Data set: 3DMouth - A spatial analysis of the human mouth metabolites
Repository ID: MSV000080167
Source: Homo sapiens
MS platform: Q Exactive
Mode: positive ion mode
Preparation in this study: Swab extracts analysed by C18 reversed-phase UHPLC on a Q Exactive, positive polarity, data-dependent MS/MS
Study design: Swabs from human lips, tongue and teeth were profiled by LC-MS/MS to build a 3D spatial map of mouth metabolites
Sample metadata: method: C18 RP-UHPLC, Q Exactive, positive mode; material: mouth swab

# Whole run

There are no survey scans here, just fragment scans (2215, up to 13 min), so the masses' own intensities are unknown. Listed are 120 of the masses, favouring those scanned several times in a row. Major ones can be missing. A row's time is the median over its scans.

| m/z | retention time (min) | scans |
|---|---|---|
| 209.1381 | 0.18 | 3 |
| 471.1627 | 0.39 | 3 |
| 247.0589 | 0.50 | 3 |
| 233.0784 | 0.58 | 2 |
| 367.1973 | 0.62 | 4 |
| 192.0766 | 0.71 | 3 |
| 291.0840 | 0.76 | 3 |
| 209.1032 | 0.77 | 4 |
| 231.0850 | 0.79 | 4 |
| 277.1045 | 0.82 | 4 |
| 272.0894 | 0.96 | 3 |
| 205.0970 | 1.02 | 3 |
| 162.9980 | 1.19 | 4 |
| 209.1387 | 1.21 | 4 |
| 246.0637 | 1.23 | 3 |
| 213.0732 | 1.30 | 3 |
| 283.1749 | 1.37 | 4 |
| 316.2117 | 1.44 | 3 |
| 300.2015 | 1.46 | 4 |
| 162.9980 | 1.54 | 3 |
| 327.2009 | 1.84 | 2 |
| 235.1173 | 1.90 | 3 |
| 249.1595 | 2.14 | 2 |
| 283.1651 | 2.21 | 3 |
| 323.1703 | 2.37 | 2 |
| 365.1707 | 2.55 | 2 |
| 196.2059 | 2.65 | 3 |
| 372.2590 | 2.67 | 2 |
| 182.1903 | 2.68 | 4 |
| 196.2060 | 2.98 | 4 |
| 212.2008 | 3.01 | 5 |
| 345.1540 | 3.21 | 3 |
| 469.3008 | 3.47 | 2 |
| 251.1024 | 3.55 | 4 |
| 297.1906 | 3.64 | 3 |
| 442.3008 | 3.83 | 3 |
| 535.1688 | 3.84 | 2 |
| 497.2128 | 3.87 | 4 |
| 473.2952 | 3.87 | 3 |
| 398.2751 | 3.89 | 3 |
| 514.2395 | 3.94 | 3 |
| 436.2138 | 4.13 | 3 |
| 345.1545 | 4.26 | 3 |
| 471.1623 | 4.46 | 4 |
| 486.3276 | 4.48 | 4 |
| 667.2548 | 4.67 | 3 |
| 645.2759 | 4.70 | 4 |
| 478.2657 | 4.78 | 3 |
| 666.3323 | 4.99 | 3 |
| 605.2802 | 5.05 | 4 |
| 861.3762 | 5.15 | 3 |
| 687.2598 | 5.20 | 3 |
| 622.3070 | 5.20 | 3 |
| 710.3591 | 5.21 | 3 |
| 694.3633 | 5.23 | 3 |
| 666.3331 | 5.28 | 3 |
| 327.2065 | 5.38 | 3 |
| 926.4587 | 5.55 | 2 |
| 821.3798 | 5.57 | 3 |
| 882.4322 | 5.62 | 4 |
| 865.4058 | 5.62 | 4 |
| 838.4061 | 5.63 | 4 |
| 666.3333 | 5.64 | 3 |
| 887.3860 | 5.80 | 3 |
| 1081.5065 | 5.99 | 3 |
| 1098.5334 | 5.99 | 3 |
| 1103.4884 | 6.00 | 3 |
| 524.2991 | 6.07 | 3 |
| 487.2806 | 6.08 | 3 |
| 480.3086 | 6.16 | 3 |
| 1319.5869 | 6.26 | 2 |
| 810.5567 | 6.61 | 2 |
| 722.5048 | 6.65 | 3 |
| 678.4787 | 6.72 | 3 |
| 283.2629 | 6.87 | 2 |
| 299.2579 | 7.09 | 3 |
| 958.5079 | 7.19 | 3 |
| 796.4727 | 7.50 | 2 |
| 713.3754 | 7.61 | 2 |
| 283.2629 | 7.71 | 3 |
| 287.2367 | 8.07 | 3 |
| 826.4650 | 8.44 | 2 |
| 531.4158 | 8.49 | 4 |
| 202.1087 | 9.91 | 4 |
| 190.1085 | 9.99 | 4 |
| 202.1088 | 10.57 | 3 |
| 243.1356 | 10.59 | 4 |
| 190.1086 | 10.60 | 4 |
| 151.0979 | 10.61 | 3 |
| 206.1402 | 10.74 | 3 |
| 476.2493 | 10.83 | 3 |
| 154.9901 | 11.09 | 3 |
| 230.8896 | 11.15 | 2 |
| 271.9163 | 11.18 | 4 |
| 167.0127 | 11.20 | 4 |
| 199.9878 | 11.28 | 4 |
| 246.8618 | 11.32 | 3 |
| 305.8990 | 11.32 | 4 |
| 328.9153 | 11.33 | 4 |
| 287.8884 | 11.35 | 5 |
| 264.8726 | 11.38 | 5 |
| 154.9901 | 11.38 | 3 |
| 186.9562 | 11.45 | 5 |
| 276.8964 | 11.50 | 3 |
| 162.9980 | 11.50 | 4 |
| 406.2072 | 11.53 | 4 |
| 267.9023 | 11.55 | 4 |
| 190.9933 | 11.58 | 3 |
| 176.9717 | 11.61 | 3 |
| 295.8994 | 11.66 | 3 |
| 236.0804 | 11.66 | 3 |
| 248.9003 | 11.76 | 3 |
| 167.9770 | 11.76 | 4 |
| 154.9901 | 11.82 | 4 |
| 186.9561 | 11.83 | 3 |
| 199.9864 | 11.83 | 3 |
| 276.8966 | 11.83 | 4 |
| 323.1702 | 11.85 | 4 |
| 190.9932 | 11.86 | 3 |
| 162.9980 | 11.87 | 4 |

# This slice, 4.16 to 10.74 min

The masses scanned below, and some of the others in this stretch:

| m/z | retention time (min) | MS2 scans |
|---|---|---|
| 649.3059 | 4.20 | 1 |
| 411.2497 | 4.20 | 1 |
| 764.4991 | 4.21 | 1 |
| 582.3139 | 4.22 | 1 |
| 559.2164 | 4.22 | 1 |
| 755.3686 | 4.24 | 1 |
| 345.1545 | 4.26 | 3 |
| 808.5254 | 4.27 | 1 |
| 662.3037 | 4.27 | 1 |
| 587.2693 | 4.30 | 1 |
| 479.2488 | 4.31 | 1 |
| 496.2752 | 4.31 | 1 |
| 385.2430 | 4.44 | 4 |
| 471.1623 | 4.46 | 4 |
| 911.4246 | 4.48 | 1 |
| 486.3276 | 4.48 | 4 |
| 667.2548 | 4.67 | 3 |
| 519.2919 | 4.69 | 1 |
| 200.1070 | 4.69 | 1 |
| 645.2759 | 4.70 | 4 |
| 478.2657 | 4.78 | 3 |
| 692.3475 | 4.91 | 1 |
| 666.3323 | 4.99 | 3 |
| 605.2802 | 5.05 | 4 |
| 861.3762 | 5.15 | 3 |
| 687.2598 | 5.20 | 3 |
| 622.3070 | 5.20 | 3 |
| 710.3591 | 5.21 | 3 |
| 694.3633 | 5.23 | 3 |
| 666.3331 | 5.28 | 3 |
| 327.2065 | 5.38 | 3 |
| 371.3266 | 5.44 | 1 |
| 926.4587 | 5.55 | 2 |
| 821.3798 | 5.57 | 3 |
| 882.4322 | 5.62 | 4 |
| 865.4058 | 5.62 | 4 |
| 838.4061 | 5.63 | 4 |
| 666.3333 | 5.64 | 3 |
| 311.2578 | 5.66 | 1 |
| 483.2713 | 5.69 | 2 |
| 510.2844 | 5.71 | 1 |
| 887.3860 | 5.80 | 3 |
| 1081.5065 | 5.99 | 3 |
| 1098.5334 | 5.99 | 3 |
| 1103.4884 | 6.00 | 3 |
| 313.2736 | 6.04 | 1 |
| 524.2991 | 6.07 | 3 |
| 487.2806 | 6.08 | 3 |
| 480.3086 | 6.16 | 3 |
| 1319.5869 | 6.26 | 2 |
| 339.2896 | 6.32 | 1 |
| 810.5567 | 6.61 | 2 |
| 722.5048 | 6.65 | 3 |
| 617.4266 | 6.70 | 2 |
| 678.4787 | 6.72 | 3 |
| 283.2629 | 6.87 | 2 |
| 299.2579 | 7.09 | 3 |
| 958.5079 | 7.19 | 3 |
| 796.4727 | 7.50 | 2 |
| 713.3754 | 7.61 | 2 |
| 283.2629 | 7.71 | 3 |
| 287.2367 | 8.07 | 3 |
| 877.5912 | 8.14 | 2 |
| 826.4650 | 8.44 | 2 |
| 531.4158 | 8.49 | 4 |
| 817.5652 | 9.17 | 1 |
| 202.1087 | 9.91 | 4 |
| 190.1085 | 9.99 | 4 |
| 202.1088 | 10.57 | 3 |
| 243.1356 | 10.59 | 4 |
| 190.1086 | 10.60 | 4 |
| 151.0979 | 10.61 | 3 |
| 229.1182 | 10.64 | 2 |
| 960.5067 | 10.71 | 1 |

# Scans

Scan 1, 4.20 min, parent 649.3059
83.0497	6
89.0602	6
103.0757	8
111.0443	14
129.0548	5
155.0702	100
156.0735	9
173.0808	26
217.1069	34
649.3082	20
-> Fragments: 217.1069 C10H17O5+, 173.0808 C8H13O4+, 111.0443 C6H7O2+. Tentative composition C30H49O15+. (p = 0.66).
Structure candidates for C30H48O15 [M+H]+, most likely first: O=C1CCCCC(=O)OCCOCCOC(=O)CCCCC(=O)OCCOCCOC(=O)CCCCC(=O)OCCOCCO1 (in silico) (0.22); none of these (0.78)

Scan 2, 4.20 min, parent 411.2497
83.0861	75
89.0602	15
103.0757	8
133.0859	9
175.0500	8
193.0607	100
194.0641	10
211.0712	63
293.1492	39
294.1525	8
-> Low-mass fragments fit 103.0757 C5H11O2+, 89.0602 C4H9O2+, 83.0861 C6H11+. Formula candidates: C21H35N2O6+ 0.46. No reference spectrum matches.

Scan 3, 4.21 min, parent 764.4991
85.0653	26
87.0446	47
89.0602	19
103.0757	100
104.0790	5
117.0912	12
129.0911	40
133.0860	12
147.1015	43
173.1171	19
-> Assigned product ions: 147.1015 C7H15O3+, 129.0911 C7H13O2+, 103.0757 C5H11O2+, 89.0602 C4H9O2+, 87.0446 C4H7O2+, 85.0653 C5H9O+. C35H74NO16+; most likely C35H70O16 as [M+NH4]+. No structure assigned. (p = 0.85)

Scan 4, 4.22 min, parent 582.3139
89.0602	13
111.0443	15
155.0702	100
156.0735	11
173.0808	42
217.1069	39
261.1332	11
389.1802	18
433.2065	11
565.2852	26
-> Fragment formulas: 217.1069 C10H17O5+, 173.0808 C8H13O4+. Tentative composition C26H48NO13+. (p = 0.54)

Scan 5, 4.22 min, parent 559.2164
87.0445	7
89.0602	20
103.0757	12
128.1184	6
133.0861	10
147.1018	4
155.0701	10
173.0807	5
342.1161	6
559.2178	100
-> Low-mass fragments fit 128.1184 C6H14N3+, 103.0757 C5H11O2+, 89.0602 C4H9O2+, 87.0445 C4H7O2+. Possible markers: 89.0602 (polyethylene glycol unit). No formula scored well. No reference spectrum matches.

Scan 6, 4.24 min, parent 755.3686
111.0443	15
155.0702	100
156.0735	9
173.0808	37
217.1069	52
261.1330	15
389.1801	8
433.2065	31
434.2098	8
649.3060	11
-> Assigned ions: 217.1069 C10H17O5+, 173.0808 C8H13O4+. C34H59O18+; most likely C34H58O18 as [M+H]+. No structure assigned. (p = 0.72)

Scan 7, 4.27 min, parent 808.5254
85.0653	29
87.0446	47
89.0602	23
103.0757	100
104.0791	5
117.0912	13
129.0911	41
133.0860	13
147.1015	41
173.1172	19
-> Low-mass fragments fit 103.0757 C5H11O2+, 89.0602 C4H9O2+, 87.0446 C4H7O2+, 85.0653 C5H9O+. Possible markers: 89.0602 (polyethylene glycol unit). No formula scored well. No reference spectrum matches.

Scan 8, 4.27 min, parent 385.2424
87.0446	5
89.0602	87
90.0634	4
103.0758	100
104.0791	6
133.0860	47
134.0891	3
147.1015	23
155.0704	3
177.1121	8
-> Assigned ions: 177.1121 C8H17O4+, 147.1015 C7H15O3+, 103.0758 C5H11O2+, 89.0602 C4H9O2+, 87.0446 C4H7O2+. [M+H]+ of C17H36O9; best candidate, uncertain: COCCOCCOCCOCCOCCOCCOCCOCCO. (p = 0.53). Likely class: Organooxygen compounds.
Structure candidates for C17H36O9 [M+H]+, most likely first: COCCOCCOCCOCCOCCOCCOCCOCCO (0.53); none of these (0.47)

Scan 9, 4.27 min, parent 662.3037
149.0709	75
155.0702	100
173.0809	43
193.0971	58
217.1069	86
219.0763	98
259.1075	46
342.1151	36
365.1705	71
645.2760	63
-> Fragment formulas: 219.0763 C11H11N2O3+, 217.1069 C10H17O5+. Tentative composition C31H44N5O11+. (p = 0.63)

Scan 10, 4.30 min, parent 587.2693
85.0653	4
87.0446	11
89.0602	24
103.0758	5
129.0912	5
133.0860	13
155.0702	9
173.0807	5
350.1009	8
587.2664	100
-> Tentative composition C26H44NaO13+. This ion alone may not settle the call. (p = 0.70)

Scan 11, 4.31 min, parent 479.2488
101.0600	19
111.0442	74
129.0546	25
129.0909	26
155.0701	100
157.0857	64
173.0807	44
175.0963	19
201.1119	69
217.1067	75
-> Assigned ions: 217.1067 C10H17O5+, 201.1119 C10H17O4+, 157.0857 C8H13O3+, 111.0442 C6H7O2+. C22H39O11+; most likely C22H38O11 as [M+H]+. No structure assigned. (p = 0.79).
Structure candidates for C22H38O11 [M+H]+, most likely first: CCOC(=O)CCCCC(=O)OCCOCCOCCOC(=O)CCCCC(=O)OCCO (in silico) (0.07); CCOC(=O)CCCCC(=O)OCCOCCOC(=O)CCCCC(=O)OCCOCCO (in silico) (0.03); none of these (0.90)

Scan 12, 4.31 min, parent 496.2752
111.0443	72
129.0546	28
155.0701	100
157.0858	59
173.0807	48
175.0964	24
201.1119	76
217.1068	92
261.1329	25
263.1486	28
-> Appears at about the same time as scan 11, and together they fit one molecule, C22H38O11, as [M+H]+ there and [M+NH4]+ here. So this ion is probably C22H42NO11+.

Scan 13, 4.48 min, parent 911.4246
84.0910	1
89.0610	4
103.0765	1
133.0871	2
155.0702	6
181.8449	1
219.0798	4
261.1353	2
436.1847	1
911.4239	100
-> Tentative composition C40H72KO20+. This ion alone may not settle the call. (p = 0.78)

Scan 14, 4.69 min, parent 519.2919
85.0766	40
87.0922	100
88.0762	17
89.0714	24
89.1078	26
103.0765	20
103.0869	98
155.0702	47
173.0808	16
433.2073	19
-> The ion is C24H43N2O10+. This ion alone may not settle the call. (p = 0.91)

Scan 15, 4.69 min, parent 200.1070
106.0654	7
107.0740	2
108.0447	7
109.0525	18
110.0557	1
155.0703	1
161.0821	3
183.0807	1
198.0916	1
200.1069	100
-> Fragments: 183.0807 C13H11O+, 108.0447 C6H6NO+, 106.0654 C7H8N+. C13H14NO+; most likely C13H13NO as [M+H]+. No structure assigned. (p = 1.00) Likely class: Benzene and substituted derivatives.

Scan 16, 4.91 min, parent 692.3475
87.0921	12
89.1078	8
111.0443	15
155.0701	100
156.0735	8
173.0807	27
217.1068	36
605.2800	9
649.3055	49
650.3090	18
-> The ion is C32H54NO15+. This ion alone may not settle the call. (p = 0.92)

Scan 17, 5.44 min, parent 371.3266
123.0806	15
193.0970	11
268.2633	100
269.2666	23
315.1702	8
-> Assigned ions: 268.2633 C17H34NO+, 123.0806 C8H11O+. The ion is C21H43N2O3+. (p = 0.99)

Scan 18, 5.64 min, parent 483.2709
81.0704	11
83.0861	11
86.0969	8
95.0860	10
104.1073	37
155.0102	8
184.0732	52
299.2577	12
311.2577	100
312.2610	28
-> Low-mass fragments fit 104.1073 C5H14NO+, 95.0860 C7H11+, 86.0969 C5H12N+, 83.0861 C6H11+, 81.0704 C6H9+. Possible markers: 104.1073 (choline). No formula scored well. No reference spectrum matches.

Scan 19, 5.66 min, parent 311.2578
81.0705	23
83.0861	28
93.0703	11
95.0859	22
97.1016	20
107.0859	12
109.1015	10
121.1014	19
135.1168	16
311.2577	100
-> Assigned product ions: 95.0859 C7H11+, 83.0861 C6H11+, 81.0705 C6H9+. The ion is C19H35O3+. (p = 1.00) Likely class: Glycerolipids.

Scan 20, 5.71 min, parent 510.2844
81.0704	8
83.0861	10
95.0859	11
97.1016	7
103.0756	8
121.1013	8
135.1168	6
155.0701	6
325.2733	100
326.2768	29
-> The ion is C23H45NO9P+. (p = 0.95) Likely class: Glycerophospholipids.

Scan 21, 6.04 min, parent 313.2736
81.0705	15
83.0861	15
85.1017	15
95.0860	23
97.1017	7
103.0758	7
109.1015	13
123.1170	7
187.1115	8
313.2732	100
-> Fragment formulas: 95.0860 C7H11+, 85.1017 C6H13+, 83.0861 C6H11+. The ion is C19H37O3+. May be an in-source fragment. (p = 1.00)

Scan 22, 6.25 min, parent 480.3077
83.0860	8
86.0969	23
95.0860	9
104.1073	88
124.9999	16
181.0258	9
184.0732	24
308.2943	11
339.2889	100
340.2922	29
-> Fragments: 339.2889 C21H39O3+, 308.2943 C20H38NO+, 184.0732 C5H15NO4P+, 124.9999 C2H6O4P+, 104.1073 C5H14NO+, 86.0969 C5H12N+. The ion is C23H47NO7P+. (p = 1.00) Likely class: Glycerophospholipids.

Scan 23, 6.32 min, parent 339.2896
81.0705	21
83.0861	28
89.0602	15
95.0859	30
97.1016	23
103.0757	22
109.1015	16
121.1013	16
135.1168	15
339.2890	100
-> Assigned product ions: 97.1016 C7H13+, 95.0859 C7H11+, 83.0861 C6H11+. C21H39O3+; most likely C21H40O4 as [M+H-H2O]+. No structure assigned. (p = 0.95) Likely class: Glycerolipids.

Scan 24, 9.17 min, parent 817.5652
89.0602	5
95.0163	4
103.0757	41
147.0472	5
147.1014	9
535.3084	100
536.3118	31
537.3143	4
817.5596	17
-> Low-mass fragments fit 103.0757 C5H11O2+, 89.0602 C4H9O2+. No formula scored well. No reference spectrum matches.

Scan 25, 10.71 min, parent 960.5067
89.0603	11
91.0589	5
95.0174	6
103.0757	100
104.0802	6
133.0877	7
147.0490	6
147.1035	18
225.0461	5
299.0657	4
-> Low-mass fragments fit 103.0757 C5H11O2+, 89.0603 C4H9O2+. No formula scored well. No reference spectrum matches.

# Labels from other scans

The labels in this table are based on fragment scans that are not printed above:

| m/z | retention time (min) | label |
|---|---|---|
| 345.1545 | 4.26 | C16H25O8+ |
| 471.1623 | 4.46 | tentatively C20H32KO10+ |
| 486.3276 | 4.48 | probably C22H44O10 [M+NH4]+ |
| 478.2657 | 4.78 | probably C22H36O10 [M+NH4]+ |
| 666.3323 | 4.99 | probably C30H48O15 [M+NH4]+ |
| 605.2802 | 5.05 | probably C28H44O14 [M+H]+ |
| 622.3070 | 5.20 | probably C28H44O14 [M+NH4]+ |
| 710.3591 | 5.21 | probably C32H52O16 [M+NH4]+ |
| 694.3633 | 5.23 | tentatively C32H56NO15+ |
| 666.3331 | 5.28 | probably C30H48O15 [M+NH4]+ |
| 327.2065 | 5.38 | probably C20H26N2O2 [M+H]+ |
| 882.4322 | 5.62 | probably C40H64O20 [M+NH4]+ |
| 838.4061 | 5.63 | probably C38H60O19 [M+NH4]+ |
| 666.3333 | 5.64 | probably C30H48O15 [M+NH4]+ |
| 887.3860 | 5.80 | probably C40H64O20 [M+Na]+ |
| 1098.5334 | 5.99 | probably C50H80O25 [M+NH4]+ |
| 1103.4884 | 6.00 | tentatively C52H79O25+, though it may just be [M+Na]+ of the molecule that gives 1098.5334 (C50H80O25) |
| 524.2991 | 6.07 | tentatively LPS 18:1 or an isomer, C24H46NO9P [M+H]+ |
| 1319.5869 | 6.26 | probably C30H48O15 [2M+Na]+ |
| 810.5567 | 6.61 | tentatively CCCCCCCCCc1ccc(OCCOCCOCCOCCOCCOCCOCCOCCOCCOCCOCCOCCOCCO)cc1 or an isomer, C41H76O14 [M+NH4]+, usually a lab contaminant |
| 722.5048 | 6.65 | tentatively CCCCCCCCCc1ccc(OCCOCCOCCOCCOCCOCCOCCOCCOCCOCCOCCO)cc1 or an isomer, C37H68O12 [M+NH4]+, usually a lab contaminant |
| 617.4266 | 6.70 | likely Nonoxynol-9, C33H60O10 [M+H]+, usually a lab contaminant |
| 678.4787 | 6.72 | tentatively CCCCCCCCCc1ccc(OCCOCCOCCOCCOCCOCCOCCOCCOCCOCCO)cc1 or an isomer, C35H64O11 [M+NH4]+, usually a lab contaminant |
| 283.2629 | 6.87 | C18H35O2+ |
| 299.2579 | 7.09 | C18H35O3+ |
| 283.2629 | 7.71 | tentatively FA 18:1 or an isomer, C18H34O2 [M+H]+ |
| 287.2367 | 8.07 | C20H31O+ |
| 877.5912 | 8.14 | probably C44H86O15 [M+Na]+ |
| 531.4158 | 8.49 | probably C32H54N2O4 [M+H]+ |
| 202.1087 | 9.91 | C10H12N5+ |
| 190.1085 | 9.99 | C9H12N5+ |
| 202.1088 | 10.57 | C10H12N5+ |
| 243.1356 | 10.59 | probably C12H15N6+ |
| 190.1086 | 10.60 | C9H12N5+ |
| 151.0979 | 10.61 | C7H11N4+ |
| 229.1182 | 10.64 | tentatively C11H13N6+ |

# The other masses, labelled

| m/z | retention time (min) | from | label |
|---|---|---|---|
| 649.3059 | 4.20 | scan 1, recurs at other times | tentatively C30H49O15+ (perhaps background, or a peak's tail) |
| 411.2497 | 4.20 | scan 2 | no label |
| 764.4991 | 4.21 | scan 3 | probably C35H70O16 [M+NH4]+, in a PEG-type series, so probably a contaminant |
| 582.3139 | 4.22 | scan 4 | tentatively C26H48NO13+ |
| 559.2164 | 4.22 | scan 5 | no label |
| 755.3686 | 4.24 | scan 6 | probably C34H58O18 [M+H]+ |
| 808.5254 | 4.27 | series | likely a PEG-type polymer or detergent, in a series 44.026 Da apart in neutral mass |
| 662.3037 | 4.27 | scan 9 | tentatively C31H44N5O11+ |
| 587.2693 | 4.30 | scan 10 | tentatively C26H44NaO13+ |
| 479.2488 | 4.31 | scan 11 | probably C22H38O11 [M+H]+ |
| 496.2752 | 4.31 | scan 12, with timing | probably [M+NH4]+ of the molecule that gives 479.2488 (C22H38O11) |
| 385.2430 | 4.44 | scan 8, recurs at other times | tentatively COCCOCCOCCOCCOCCOCCOCCOCCO, C17H36O9 [M+H]+, usually a lab contaminant (perhaps background, or a peak's tail) |
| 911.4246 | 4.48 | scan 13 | tentatively C40H72KO20+, in a PEG-type series, so probably a contaminant |
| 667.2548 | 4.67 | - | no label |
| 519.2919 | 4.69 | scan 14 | probably C24H43N2O10+ |
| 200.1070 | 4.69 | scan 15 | probably C13H13NO [M+H]+ |
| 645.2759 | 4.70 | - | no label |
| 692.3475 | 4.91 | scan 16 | probably C32H54NO15+ |
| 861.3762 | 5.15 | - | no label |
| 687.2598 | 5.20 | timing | probably [M+K]+ of the molecule that gives 666.3331 (C30H48O15) |
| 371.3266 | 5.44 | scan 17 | C21H43N2O3+ |
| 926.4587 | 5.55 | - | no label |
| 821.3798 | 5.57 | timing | probably [M+H]+ of the molecule that gives 838.4061 (C38H60O19) |
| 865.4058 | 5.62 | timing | probably [M+H]+ of the molecule that gives 882.4322 (C40H64O20) |
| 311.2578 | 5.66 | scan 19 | C19H35O3+ |
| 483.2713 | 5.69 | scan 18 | no label |
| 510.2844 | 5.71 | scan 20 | C23H45NO9P+ |
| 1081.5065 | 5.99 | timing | probably [M+H]+ of the molecule that gives 1098.5334 (C50H80O25) |
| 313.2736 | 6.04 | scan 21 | C19H37O3+ |
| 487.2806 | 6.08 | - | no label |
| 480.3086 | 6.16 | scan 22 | C23H47NO7P+ |
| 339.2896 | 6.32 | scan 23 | probably C21H40O4 [M+H-H2O]+ |
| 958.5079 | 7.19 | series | likely a PEG-type polymer or detergent, in a series 44.026 Da apart in neutral mass |
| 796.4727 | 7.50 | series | likely a PEG-type polymer or detergent, in a series 44.026 Da apart in neutral mass |
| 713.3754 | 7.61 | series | likely a PEG-type polymer or detergent, in a series 44.026 Da apart in neutral mass |
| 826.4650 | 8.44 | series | likely a PEG-type polymer or detergent, in a series 44.026 Da apart in neutral mass |
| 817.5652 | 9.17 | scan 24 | no label |
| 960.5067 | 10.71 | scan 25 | no label |

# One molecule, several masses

- At 4.31 min, 2 masses probably come from one molecule, C22H38O11: 479.2488 [M+H]+ and 496.2752 [M+NH4]+.
- At 5.28 min, 2 masses probably come from one molecule, C30H48O15: 666.3331 [M+NH4]+ and 687.2598 [M+K]+.
- At 5.62 min, 2 masses probably come from one molecule, C40H64O20: 882.4322 [M+NH4]+ and 865.4058 [M+H]+.
- At 5.63 min, 2 masses probably come from one molecule, C38H60O19: 838.4061 [M+NH4]+ and 821.3798 [M+H]+.
- At 5.99 min, 2 masses probably come from one molecule, C50H80O25: 1098.5334 [M+NH4]+ and 1081.5065 [M+H]+.